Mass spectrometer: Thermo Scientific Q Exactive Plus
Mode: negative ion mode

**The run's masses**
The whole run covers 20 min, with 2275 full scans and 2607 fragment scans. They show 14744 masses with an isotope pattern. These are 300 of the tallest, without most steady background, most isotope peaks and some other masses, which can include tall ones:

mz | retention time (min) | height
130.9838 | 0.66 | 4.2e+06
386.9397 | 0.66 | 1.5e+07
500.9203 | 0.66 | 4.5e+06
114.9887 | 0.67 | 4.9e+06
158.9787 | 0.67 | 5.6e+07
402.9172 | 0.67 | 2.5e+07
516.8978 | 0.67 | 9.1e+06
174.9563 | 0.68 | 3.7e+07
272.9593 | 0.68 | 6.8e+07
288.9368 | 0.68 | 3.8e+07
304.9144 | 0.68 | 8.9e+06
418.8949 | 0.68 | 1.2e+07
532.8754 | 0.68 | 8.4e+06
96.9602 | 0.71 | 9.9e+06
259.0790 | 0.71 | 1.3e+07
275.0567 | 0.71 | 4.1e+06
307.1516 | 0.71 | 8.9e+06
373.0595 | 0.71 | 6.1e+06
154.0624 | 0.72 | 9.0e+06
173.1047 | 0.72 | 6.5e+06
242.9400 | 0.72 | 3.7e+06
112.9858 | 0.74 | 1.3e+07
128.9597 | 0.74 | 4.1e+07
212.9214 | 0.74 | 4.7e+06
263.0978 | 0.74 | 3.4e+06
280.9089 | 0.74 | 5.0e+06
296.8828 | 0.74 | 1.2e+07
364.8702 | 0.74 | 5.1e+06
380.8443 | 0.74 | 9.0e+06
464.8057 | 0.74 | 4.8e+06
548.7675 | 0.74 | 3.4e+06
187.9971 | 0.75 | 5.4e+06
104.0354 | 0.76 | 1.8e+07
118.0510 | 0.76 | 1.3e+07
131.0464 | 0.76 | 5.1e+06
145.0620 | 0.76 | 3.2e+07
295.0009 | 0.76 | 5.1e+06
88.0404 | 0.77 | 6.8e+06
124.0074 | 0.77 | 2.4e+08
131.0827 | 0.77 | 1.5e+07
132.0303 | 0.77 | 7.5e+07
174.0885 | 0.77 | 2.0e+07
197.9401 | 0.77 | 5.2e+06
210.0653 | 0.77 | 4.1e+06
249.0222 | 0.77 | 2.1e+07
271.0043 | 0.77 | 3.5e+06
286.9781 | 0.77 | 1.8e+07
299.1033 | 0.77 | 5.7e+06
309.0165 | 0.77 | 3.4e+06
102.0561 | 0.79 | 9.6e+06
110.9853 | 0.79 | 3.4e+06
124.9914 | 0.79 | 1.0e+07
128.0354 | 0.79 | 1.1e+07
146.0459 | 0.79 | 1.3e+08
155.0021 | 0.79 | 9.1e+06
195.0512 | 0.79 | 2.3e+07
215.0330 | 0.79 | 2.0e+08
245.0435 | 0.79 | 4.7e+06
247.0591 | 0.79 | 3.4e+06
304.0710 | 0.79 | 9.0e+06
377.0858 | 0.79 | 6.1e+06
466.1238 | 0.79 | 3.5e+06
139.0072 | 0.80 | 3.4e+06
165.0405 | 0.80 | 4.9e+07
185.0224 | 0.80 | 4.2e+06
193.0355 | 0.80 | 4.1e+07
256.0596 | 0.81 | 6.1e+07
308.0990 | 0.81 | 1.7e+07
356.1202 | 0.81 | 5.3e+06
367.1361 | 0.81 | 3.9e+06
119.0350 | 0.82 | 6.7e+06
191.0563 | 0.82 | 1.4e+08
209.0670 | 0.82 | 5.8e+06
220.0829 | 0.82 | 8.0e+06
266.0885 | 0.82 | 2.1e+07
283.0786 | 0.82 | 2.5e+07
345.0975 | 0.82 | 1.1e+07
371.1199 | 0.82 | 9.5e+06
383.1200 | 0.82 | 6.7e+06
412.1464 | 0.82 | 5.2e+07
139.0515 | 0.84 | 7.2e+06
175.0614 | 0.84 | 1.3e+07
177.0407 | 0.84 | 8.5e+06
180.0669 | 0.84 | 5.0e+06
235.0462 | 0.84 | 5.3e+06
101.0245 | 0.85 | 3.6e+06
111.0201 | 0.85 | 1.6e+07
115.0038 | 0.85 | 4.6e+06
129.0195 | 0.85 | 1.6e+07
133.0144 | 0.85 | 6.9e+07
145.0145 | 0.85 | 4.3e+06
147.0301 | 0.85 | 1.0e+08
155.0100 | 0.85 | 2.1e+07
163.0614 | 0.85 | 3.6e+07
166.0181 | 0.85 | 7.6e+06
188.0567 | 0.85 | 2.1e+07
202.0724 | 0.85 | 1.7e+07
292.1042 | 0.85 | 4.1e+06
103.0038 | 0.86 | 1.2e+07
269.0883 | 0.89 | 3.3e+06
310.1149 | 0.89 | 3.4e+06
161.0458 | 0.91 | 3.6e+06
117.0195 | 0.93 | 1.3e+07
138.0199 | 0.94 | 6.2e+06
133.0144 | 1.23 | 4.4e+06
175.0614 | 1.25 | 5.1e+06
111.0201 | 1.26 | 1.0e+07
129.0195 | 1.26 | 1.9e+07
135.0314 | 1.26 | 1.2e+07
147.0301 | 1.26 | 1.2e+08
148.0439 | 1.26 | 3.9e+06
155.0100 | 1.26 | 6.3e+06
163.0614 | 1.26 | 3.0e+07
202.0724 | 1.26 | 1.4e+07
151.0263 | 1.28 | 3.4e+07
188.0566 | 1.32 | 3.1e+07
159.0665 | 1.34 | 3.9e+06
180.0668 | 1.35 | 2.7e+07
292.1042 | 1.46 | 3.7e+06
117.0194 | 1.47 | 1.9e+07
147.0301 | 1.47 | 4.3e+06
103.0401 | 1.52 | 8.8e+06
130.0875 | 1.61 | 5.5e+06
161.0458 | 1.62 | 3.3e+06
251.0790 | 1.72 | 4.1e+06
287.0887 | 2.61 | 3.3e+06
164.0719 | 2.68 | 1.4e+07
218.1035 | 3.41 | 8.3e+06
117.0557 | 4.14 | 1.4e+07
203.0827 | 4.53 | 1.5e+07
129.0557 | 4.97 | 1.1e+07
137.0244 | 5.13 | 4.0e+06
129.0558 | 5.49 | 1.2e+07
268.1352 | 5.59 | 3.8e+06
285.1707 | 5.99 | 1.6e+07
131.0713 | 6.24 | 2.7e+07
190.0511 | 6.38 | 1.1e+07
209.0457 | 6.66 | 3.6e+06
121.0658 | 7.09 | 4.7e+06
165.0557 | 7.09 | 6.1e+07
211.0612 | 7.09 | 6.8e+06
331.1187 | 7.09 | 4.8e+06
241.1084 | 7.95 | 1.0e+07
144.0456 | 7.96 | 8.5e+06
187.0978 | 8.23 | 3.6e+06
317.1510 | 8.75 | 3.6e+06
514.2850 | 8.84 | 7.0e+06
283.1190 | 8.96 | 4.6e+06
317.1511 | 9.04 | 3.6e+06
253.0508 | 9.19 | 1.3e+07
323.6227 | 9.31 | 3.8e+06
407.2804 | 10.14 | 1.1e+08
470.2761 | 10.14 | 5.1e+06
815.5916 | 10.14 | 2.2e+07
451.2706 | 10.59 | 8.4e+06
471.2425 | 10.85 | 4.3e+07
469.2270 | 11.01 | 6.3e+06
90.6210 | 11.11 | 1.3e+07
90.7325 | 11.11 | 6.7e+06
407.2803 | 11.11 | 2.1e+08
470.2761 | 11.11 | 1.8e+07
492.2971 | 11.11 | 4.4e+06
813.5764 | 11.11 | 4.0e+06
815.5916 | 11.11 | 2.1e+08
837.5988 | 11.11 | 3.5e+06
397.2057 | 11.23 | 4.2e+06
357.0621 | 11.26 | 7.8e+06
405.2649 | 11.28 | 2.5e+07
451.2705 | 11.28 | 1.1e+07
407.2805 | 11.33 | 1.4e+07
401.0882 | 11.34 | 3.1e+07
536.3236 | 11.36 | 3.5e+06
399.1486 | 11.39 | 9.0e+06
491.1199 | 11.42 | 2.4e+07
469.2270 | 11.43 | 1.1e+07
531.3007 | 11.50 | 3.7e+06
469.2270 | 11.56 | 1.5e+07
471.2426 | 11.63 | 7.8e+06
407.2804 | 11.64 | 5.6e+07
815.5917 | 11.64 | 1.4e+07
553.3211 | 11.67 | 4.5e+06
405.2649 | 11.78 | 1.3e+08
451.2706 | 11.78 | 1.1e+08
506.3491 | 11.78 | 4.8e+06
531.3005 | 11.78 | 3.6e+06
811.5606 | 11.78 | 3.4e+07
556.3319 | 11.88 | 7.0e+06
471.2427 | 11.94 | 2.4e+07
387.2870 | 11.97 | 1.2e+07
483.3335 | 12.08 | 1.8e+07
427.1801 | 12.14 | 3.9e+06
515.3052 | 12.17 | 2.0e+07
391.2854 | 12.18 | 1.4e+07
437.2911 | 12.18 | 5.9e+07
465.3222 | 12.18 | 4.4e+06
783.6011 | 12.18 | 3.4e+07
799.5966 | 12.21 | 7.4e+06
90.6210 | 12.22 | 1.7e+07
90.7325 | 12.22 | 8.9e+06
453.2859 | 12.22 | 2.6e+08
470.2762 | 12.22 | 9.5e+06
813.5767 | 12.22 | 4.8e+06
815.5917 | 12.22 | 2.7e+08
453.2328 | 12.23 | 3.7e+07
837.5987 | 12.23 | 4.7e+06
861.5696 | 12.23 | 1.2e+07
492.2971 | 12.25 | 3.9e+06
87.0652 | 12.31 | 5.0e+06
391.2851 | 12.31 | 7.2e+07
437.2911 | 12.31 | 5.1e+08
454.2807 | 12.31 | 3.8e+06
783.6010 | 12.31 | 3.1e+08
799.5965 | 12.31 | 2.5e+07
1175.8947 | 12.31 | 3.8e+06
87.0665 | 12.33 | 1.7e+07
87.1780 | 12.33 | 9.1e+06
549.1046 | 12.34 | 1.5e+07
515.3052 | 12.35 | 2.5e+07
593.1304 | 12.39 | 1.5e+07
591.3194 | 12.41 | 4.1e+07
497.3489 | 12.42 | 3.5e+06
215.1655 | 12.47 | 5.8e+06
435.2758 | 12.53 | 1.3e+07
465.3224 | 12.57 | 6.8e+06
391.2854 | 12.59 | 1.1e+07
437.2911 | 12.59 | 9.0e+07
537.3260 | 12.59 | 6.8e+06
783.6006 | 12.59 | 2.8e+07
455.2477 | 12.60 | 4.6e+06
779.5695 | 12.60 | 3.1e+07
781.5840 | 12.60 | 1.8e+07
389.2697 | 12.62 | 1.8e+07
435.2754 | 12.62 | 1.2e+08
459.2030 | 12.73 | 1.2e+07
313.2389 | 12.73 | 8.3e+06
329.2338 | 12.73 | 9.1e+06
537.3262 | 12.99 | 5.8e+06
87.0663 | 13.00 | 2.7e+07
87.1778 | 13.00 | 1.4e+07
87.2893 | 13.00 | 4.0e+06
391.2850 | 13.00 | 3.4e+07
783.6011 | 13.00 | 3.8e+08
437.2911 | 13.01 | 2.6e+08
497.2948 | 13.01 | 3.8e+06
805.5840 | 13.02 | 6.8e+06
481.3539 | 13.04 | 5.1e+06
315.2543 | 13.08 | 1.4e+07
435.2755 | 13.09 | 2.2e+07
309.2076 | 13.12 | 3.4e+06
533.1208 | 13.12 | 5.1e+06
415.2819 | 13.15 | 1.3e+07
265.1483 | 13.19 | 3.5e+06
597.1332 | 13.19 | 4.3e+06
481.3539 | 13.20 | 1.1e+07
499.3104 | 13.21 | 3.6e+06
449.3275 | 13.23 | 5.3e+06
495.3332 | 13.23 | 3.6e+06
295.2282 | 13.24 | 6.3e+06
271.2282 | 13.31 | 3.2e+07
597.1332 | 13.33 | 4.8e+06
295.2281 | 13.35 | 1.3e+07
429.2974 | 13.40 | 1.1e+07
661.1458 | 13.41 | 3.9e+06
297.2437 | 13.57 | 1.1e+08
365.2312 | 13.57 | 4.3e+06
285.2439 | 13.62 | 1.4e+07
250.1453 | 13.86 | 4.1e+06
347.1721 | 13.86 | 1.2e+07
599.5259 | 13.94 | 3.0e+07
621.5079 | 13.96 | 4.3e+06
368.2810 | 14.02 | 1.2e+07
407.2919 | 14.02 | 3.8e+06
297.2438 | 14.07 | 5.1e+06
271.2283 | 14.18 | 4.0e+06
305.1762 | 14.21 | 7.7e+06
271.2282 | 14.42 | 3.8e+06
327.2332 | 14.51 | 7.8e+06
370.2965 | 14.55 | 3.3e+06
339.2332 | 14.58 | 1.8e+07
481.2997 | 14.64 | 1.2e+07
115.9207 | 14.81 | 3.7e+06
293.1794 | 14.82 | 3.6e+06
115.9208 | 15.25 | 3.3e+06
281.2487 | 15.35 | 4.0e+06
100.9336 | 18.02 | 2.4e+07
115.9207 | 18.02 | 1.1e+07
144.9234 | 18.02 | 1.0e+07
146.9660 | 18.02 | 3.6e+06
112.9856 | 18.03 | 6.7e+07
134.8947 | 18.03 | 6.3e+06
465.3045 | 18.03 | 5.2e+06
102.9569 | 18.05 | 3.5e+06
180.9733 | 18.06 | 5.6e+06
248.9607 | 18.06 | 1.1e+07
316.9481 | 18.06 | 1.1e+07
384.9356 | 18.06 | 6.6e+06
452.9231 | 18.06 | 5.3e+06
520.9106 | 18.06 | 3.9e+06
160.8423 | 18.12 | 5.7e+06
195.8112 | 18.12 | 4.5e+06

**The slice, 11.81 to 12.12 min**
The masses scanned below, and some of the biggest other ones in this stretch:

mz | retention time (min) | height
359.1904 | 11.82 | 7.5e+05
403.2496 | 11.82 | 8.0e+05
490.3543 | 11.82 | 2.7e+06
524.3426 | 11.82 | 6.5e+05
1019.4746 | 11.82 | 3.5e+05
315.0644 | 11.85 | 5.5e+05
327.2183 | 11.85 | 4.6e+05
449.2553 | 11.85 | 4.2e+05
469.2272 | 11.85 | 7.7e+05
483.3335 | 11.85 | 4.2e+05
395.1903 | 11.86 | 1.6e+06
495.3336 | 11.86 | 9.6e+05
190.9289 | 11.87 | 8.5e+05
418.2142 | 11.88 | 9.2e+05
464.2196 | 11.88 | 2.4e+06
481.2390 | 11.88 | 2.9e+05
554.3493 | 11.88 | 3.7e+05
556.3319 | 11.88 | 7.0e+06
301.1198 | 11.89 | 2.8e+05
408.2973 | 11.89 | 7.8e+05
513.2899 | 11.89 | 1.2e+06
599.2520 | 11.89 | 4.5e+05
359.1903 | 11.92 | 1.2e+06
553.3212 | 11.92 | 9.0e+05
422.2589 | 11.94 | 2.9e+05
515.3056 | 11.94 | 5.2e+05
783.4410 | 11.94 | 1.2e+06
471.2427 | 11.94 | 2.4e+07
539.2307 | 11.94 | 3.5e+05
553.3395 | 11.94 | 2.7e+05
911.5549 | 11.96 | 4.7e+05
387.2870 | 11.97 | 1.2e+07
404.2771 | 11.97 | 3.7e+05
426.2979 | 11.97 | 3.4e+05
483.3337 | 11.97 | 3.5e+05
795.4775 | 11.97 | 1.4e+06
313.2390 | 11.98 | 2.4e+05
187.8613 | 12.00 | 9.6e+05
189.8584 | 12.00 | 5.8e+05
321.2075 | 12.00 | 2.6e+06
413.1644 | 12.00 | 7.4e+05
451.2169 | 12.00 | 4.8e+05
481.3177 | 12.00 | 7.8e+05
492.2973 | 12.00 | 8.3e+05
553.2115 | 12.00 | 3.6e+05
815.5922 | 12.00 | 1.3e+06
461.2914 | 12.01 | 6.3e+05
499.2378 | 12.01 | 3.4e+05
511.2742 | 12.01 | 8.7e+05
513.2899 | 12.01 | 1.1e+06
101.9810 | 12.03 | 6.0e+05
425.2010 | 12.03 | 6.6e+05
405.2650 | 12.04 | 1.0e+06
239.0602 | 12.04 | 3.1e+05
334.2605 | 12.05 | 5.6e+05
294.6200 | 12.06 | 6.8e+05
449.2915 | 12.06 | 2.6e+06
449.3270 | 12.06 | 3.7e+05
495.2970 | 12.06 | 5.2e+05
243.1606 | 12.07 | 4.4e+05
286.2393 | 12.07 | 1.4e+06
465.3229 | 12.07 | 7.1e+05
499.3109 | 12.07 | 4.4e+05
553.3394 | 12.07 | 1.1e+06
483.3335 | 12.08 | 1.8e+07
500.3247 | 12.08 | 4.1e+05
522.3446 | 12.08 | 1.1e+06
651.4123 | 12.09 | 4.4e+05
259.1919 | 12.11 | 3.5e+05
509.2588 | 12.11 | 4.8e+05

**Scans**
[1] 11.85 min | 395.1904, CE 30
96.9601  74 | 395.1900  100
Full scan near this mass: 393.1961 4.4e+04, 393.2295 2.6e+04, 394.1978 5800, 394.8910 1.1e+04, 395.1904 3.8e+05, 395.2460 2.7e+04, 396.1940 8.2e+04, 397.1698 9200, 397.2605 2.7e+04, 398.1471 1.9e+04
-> [M-H]- of C21H32O5S; best candidate, uncertain: pregnenolone sulfate, CC(=O)C1CCC2C3CC=C4CC(OS(=O)(=O)O)CCC4(C)C3CCC12C. This scan alone may not settle the call. Confidence 0.57.
Annotated peaks: 96.9601 HO4S-; 395.1900 C21H31O5S- precursor
Structure candidates for C21H32O5S [M-H]-, most likely first: pregnenolone sulfate, CC(=O)C1CCC2C3CC=C4CC(OS(=O)(=O)O)CCC4(C)C3CCC12C: 0.57; not listed: 0.43

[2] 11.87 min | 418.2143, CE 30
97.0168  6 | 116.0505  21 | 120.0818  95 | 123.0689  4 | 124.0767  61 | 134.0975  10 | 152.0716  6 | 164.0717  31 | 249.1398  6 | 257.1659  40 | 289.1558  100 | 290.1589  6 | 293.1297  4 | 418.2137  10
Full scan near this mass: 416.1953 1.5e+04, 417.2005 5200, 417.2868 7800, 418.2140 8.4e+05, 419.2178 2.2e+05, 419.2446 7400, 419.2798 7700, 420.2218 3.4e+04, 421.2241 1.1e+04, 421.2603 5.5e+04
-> Likely formula C25H29N3O3 ([M-H]-, ion C25H28N3O3-). Confidence 0.86.
Annotated peaks: 116.0505 C8H6N-; 120.0818 C8H10N-; 124.0767 C7H10NO-; 134.0975 C9H12N-; 152.0716 C8H10NO2-; 164.0717 C9H10NO2-; 249.1398 C17H17N2- (C8H11NO3 lost); 257.1659 C16H21N2O- (C9H7NO2 lost); 289.1558 C16H21N2O3- (C9H7N lost); 418.2137 C25H28N3O3- precursor

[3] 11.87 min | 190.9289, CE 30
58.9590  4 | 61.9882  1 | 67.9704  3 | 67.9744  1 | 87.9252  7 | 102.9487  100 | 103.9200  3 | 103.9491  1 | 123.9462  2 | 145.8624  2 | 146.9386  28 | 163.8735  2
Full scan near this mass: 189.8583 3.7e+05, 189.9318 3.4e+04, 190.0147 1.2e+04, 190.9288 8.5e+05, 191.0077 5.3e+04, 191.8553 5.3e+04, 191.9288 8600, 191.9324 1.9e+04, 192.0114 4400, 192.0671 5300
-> Reads as inorganic or metal-containing ion. Confidence 0.80.

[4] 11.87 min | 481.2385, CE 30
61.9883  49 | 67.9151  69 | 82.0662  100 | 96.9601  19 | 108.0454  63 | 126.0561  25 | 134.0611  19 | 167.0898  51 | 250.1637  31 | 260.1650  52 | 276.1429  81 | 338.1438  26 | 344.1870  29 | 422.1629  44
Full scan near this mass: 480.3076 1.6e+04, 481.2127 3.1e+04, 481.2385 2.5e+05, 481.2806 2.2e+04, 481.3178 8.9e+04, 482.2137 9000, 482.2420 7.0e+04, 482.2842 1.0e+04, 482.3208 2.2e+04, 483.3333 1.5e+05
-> No annotation.

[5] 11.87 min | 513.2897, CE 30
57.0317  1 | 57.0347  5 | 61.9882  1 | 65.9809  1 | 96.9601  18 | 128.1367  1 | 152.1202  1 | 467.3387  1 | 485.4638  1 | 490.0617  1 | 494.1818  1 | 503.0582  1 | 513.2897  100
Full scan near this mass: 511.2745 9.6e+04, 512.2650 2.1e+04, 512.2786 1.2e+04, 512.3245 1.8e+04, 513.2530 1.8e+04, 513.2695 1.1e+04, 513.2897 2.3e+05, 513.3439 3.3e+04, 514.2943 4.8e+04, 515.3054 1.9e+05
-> Tentative composition C27H45O7S-. This ion alone may not settle the call. Confidence 0.65.
Annotated peaks: 57.0347 C3H5O-; 96.9601 HO4S-; 513.2897 C27H45O7S- precursor

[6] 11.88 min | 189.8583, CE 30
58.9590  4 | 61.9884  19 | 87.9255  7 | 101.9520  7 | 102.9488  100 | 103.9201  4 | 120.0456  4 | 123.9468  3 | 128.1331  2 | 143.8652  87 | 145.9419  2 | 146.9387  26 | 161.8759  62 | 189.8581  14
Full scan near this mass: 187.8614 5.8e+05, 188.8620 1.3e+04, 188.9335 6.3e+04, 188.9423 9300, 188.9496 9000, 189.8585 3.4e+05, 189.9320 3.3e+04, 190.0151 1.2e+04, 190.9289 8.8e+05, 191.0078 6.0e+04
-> Reads as inorganic or metal-containing ion. Confidence 0.80.

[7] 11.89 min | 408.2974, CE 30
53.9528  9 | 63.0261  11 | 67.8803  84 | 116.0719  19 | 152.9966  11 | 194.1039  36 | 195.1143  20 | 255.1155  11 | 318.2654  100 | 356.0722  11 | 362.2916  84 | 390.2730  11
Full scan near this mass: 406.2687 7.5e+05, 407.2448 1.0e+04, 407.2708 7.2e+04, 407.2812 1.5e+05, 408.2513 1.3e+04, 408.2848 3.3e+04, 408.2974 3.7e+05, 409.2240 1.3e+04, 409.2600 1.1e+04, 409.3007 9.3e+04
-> Tentative composition C20H42NO7-. This scan alone may not settle the call. Confidence 0.72.
Annotated peaks: 116.0719 C5H10NO2-; 194.1039 C7H16NO5-; 318.2654 C17H36NO4- (C3H6O3 lost); 362.2916 C19H40NO5- (CH2O2 lost)

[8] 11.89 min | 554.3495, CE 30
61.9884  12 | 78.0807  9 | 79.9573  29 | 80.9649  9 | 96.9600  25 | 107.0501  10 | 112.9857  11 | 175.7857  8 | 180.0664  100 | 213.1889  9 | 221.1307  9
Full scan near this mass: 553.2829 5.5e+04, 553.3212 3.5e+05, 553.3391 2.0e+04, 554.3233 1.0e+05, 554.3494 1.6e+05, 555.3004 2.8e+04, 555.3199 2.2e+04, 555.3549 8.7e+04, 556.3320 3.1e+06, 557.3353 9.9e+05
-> Tentative composition C33H48NO6-. Confidence 0.74.
Annotated peaks: 107.0501 C7H7O-; 180.0664 C9H10NO3-

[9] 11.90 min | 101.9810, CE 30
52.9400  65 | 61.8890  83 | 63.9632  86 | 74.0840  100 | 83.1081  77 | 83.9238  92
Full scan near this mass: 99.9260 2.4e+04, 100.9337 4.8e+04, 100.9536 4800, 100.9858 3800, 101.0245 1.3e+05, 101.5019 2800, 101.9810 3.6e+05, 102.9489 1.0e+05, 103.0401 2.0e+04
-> Reads as inorganic or metal-containing ion. Confidence 0.65.

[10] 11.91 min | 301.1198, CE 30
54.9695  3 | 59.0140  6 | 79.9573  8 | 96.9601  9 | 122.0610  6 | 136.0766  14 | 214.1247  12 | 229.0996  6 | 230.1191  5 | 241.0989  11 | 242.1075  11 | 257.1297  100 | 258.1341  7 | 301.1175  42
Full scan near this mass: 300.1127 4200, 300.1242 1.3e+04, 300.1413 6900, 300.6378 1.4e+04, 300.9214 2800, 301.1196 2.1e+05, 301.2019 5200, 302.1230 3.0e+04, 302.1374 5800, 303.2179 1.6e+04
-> The ion is C16H17N2O4-. Confidence 0.99.
Annotated peaks: 59.0140 C2H3O2-; 122.0610 C7H8NO- (C9H9NO3 lost); 136.0766 C8H10NO- (C8H7NO3 lost); 230.1191 C14H16NO2- (C2HNO2 lost); 241.0989 C14H13N2O2- (C2H4O2 lost); 257.1297 C15H17N2O2- (CO2 lost); 301.1175 C16H17N2O4- precursor

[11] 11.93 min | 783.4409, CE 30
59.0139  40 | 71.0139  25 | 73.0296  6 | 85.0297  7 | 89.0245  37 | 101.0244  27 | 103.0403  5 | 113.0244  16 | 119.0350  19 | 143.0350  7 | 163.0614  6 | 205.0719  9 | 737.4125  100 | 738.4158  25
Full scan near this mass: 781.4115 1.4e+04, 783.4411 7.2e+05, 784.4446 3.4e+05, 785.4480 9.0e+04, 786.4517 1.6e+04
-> Not annotated.

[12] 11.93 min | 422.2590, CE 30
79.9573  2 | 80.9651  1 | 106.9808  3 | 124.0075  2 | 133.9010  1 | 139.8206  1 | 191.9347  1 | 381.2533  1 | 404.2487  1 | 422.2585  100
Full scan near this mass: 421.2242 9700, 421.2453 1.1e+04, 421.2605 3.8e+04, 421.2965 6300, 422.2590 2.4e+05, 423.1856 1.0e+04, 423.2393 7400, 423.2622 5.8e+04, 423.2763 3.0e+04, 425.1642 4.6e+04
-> Likely formula C20H41NO6S ([M-H]-, ion C20H40NO6S-). Confidence 0.79.
Annotated peaks: 80.9651 HO3S-; 106.9808 C2H3O3S-; 124.0075 C2H6NO3S-; 404.2487 C20H38NO5S- (H2O lost); 422.2585 C20H40NO6S- precursor

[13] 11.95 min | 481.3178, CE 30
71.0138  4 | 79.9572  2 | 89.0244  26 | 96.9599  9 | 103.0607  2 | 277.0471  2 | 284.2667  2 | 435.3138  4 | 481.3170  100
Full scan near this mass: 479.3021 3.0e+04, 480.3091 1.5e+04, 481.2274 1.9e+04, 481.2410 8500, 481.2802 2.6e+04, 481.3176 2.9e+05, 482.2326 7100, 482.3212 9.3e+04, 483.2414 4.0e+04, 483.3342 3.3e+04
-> Tentative composition C27H45O7-. This scan alone may not settle the call. Confidence 0.79.
Annotated peaks: 71.0138 C3H3O2-; 89.0244 C3H5O3-; 481.3170 C27H45O7- precursor

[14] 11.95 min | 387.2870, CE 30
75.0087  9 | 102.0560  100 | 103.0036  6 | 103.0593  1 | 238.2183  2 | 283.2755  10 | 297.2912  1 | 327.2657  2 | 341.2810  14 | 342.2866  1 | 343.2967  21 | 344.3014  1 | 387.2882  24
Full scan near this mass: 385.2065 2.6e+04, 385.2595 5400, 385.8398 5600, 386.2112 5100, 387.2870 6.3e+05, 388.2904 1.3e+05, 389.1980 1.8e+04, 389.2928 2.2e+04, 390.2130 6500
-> Tentative composition C20H39N2O5-. Confidence 0.66.
Annotated peaks: 75.0087 C2H3O3-; 102.0560 C4H8NO2-; 103.0036 C3H3O4-; 283.2755 C17H35N2O- (C3H4O4 lost); 341.2810 C19H37N2O3- (CH2O2 lost); 343.2967 C19H39N2O3- (CO2 lost); 387.2882 C20H39N2O5- precursor

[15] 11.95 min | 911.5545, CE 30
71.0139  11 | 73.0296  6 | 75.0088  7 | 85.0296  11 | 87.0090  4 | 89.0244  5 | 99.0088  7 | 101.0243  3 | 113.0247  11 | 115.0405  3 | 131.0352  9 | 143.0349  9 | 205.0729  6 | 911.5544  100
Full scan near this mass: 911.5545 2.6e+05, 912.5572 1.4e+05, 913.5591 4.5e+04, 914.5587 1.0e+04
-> Unassigned.

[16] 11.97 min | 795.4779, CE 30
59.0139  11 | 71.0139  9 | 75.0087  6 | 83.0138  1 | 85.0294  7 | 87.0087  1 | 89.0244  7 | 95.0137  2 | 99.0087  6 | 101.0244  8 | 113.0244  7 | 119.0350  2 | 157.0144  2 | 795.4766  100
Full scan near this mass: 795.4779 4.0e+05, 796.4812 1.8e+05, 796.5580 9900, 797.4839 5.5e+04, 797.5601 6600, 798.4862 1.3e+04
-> No annotation.

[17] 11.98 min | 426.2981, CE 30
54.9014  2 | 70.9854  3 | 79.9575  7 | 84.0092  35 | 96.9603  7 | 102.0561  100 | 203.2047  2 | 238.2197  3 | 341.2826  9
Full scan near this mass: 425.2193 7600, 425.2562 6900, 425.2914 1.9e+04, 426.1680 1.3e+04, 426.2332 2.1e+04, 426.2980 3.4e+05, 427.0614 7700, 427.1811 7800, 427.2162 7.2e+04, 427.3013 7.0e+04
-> Formula candidates: C22H40N3O5-, score 0.82. Top candidate: [M-H]- of C22H41N3O5. Under C22H40N3O5-: assigned ions: 102.0561 C4H8NO2-, 84.0092 C3H2NO2-.

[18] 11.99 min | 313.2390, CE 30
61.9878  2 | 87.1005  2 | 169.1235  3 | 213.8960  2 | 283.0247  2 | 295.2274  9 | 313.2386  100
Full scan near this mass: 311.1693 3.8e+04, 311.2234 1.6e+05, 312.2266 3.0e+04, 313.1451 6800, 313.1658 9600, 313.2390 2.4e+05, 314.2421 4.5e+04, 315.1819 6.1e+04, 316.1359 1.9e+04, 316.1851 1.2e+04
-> The ion is C18H33O4-. Confidence 0.96.
Annotated peaks: 169.1235 C10H17O2- (C8H16O2 lost); 295.2274 C18H31O3- (H2O lost); 313.2386 C18H33O4- precursor

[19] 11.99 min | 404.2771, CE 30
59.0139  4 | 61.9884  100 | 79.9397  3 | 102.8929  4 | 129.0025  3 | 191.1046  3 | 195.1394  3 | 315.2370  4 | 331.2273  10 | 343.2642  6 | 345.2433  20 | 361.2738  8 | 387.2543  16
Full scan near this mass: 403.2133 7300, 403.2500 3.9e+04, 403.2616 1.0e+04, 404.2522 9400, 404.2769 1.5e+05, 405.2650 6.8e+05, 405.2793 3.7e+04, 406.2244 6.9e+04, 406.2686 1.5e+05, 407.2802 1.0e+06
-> Formula candidates: C19H38N3O6-, score 0.80.

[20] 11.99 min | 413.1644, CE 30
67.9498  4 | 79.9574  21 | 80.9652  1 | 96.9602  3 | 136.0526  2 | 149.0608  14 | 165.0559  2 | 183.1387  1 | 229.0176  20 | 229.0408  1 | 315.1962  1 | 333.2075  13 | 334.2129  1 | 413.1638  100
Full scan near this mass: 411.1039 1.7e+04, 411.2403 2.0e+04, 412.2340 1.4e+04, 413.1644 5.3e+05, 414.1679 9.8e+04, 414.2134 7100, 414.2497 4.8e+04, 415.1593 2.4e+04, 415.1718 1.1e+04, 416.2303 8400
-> Likely formula C20H30O7S ([M-H]-, ion C20H29O7S-). Confidence 0.94.
Annotated peaks: 96.9602 HO4S-; 149.0608 C9H9O2-; 165.0559 C9H9O3-; 183.1387 C11H19O2-; 229.0176 C9H9O5S- (C11H20O2 lost); 315.1962 C20H27O3- (H2O4S lost); 333.2075 C20H29O4- (SO3 lost); 413.1638 C20H29O7S- precursor

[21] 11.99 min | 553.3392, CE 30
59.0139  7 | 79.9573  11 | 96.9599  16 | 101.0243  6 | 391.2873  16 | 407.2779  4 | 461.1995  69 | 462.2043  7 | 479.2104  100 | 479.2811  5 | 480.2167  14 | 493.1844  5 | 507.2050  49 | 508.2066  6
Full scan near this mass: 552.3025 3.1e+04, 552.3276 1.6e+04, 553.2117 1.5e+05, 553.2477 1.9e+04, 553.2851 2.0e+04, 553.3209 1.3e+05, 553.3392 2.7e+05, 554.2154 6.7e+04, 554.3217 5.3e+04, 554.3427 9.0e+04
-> Unknown. The spectrum may be mixed.

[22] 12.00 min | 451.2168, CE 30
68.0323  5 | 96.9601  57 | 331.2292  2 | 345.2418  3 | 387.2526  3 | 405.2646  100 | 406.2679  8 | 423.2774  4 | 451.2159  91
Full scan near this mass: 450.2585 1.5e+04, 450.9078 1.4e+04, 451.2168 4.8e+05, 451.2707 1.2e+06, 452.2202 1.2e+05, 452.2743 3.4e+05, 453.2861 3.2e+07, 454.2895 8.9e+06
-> Likely formula C24H36O6S ([M-H]-, ion C24H35O6S-). The spectrum may be mixed.

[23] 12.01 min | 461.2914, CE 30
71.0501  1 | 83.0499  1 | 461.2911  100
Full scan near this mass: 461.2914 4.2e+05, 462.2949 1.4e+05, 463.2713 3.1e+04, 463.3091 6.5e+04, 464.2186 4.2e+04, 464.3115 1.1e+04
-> Tentative composition C27H41O6-. This scan alone may not settle the call. Confidence 0.87.
Annotated peaks: 71.0501 C4H7O-; 83.0499 C5H7O-; 461.2911 C27H41O6- precursor

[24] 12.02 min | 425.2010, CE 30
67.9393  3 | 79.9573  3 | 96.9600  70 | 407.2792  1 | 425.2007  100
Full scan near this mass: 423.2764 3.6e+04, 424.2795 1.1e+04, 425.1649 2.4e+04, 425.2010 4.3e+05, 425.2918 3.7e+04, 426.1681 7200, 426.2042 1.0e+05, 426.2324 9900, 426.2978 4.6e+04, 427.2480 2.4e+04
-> Likely formula C22H34O6S ([M-H]-, ion C22H33O6S-). Confidence 0.96.
Annotated peaks: 96.9600 HO4S-; 425.2007 C22H33O6S- precursor

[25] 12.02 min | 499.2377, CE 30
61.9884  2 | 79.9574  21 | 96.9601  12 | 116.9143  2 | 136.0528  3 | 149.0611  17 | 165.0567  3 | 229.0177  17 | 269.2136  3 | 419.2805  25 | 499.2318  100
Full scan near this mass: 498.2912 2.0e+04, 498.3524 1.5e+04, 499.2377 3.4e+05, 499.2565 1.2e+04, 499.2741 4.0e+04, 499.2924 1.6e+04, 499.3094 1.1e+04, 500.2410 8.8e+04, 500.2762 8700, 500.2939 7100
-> Mass differences fit SO3 to 419.2805. Formula candidates: C25H39O8S-, score 0.43.

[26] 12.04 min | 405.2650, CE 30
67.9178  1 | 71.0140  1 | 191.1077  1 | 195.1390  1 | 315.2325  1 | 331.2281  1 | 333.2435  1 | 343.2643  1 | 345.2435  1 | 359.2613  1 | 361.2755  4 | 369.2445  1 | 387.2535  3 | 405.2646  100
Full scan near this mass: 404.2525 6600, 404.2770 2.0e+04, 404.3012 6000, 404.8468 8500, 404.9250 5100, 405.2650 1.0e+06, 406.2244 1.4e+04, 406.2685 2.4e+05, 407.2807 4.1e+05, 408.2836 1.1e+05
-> The ion is C24H37O5-. Confidence 1.00.
Annotated peaks: 71.0140 C3H3O2-; 191.1077 C12H15O2-; 195.1390 C12H19O2-; 315.2325 C21H31O2- (C3H6O3 lost); 331.2281 C21H31O3- (C3H6O2 lost); 333.2435 C21H33O3- (C3H4O2 lost); 343.2643 C23H35O2- (CH2O3 lost); 345.2435 C22H33O3- (C2H4O2 lost); 361.2755 C23H37O3- (CO2 lost); 369.2445 C24H33O3- (2 H2O lost); 387.2535 C24H35O4- (H2O lost); 405.2646 C24H37O5- precursor

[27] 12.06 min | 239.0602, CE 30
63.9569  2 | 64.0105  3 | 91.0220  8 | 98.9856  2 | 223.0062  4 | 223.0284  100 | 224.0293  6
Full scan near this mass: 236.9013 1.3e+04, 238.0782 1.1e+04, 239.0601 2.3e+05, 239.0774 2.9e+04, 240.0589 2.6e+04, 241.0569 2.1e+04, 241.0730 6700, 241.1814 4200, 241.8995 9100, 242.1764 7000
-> Formula candidates: C8H15O6S-, score 0.34.

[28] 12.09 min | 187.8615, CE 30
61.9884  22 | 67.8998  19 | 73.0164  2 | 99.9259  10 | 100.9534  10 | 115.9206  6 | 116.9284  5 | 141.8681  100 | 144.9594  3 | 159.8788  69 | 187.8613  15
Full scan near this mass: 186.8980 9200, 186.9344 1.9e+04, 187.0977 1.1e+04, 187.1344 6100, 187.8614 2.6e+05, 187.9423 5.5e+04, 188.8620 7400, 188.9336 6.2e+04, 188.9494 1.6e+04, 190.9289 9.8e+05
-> Reads as inorganic or metal-containing ion. Confidence 0.80.

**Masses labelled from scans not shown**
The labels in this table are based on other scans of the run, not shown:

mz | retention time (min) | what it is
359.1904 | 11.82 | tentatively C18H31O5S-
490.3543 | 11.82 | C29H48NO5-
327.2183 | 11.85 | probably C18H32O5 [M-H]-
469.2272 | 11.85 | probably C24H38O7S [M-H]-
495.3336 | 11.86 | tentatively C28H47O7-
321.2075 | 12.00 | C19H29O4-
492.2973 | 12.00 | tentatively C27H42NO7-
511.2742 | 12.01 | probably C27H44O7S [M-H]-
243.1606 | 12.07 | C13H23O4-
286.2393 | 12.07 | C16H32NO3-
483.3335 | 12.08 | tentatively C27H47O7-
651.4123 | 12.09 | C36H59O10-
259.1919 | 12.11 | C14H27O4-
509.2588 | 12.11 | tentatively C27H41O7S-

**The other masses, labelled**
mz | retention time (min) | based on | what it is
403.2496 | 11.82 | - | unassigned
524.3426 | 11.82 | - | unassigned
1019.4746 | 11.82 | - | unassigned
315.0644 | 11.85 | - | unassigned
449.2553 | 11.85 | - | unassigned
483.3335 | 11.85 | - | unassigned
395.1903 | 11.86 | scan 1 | tentatively pregnenolone sulfate, C21H32O5S [M-H]-
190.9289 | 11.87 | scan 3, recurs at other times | probably an inorganic or metal-containing ion (perhaps background, or a peak's tail)
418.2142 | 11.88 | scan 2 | probably C25H29N3O3 [M-H]-
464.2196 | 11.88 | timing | probably [M+HCOO]- of the molecule that gives 418.2142 (C25H29N3O3)
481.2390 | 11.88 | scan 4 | unassigned
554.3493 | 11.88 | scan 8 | tentatively C33H48NO6-
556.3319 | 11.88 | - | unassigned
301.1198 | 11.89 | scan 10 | C16H17N2O4-
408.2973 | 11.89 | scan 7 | tentatively C20H42NO7-
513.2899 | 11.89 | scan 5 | tentatively C27H45O7S-
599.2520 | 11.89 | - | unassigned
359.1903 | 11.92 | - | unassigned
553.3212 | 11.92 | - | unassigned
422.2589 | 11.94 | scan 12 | probably C20H41NO6S [M-H]-
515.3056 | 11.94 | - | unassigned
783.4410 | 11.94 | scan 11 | unassigned
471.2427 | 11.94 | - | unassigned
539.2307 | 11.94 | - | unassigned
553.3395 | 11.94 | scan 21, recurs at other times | unassigned (perhaps background, or a peak's tail)
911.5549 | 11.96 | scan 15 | unassigned
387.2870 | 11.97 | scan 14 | tentatively C20H39N2O5-
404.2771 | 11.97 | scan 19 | unassigned
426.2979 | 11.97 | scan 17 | unassigned
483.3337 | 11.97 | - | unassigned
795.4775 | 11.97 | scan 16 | unassigned
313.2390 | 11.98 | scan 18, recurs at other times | C18H33O4- (perhaps background, or a peak's tail)
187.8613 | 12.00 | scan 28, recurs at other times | probably an inorganic or metal-containing ion (perhaps background, or a peak's tail)
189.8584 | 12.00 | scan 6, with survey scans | probably an isotope peak of 187.8613
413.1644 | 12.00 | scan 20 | probably C20H30O7S [M-H]-
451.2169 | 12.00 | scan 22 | probably C24H36O6S [M-H]- (the spectrum may be mixed)
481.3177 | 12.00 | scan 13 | tentatively C27H45O7-
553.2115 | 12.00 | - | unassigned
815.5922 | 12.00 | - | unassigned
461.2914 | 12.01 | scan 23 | tentatively C27H41O6-
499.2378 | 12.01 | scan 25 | unassigned
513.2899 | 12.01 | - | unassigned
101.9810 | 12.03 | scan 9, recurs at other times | probably an inorganic or metal-containing ion (perhaps background, or a peak's tail)
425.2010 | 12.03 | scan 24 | probably C22H34O6S [M-H]-
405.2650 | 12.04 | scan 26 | C24H37O5-
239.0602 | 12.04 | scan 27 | unassigned
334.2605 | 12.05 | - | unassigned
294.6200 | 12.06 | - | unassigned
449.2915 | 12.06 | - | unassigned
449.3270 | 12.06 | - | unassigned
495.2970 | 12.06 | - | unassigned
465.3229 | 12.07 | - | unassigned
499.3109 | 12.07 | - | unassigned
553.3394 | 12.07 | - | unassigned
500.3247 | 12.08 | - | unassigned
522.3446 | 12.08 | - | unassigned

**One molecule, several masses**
- At 11.88 min, 2 masses probably come from one molecule, C25H29N3O3: 418.2142 [M-H]- and 464.2196 [M+HCOO]-.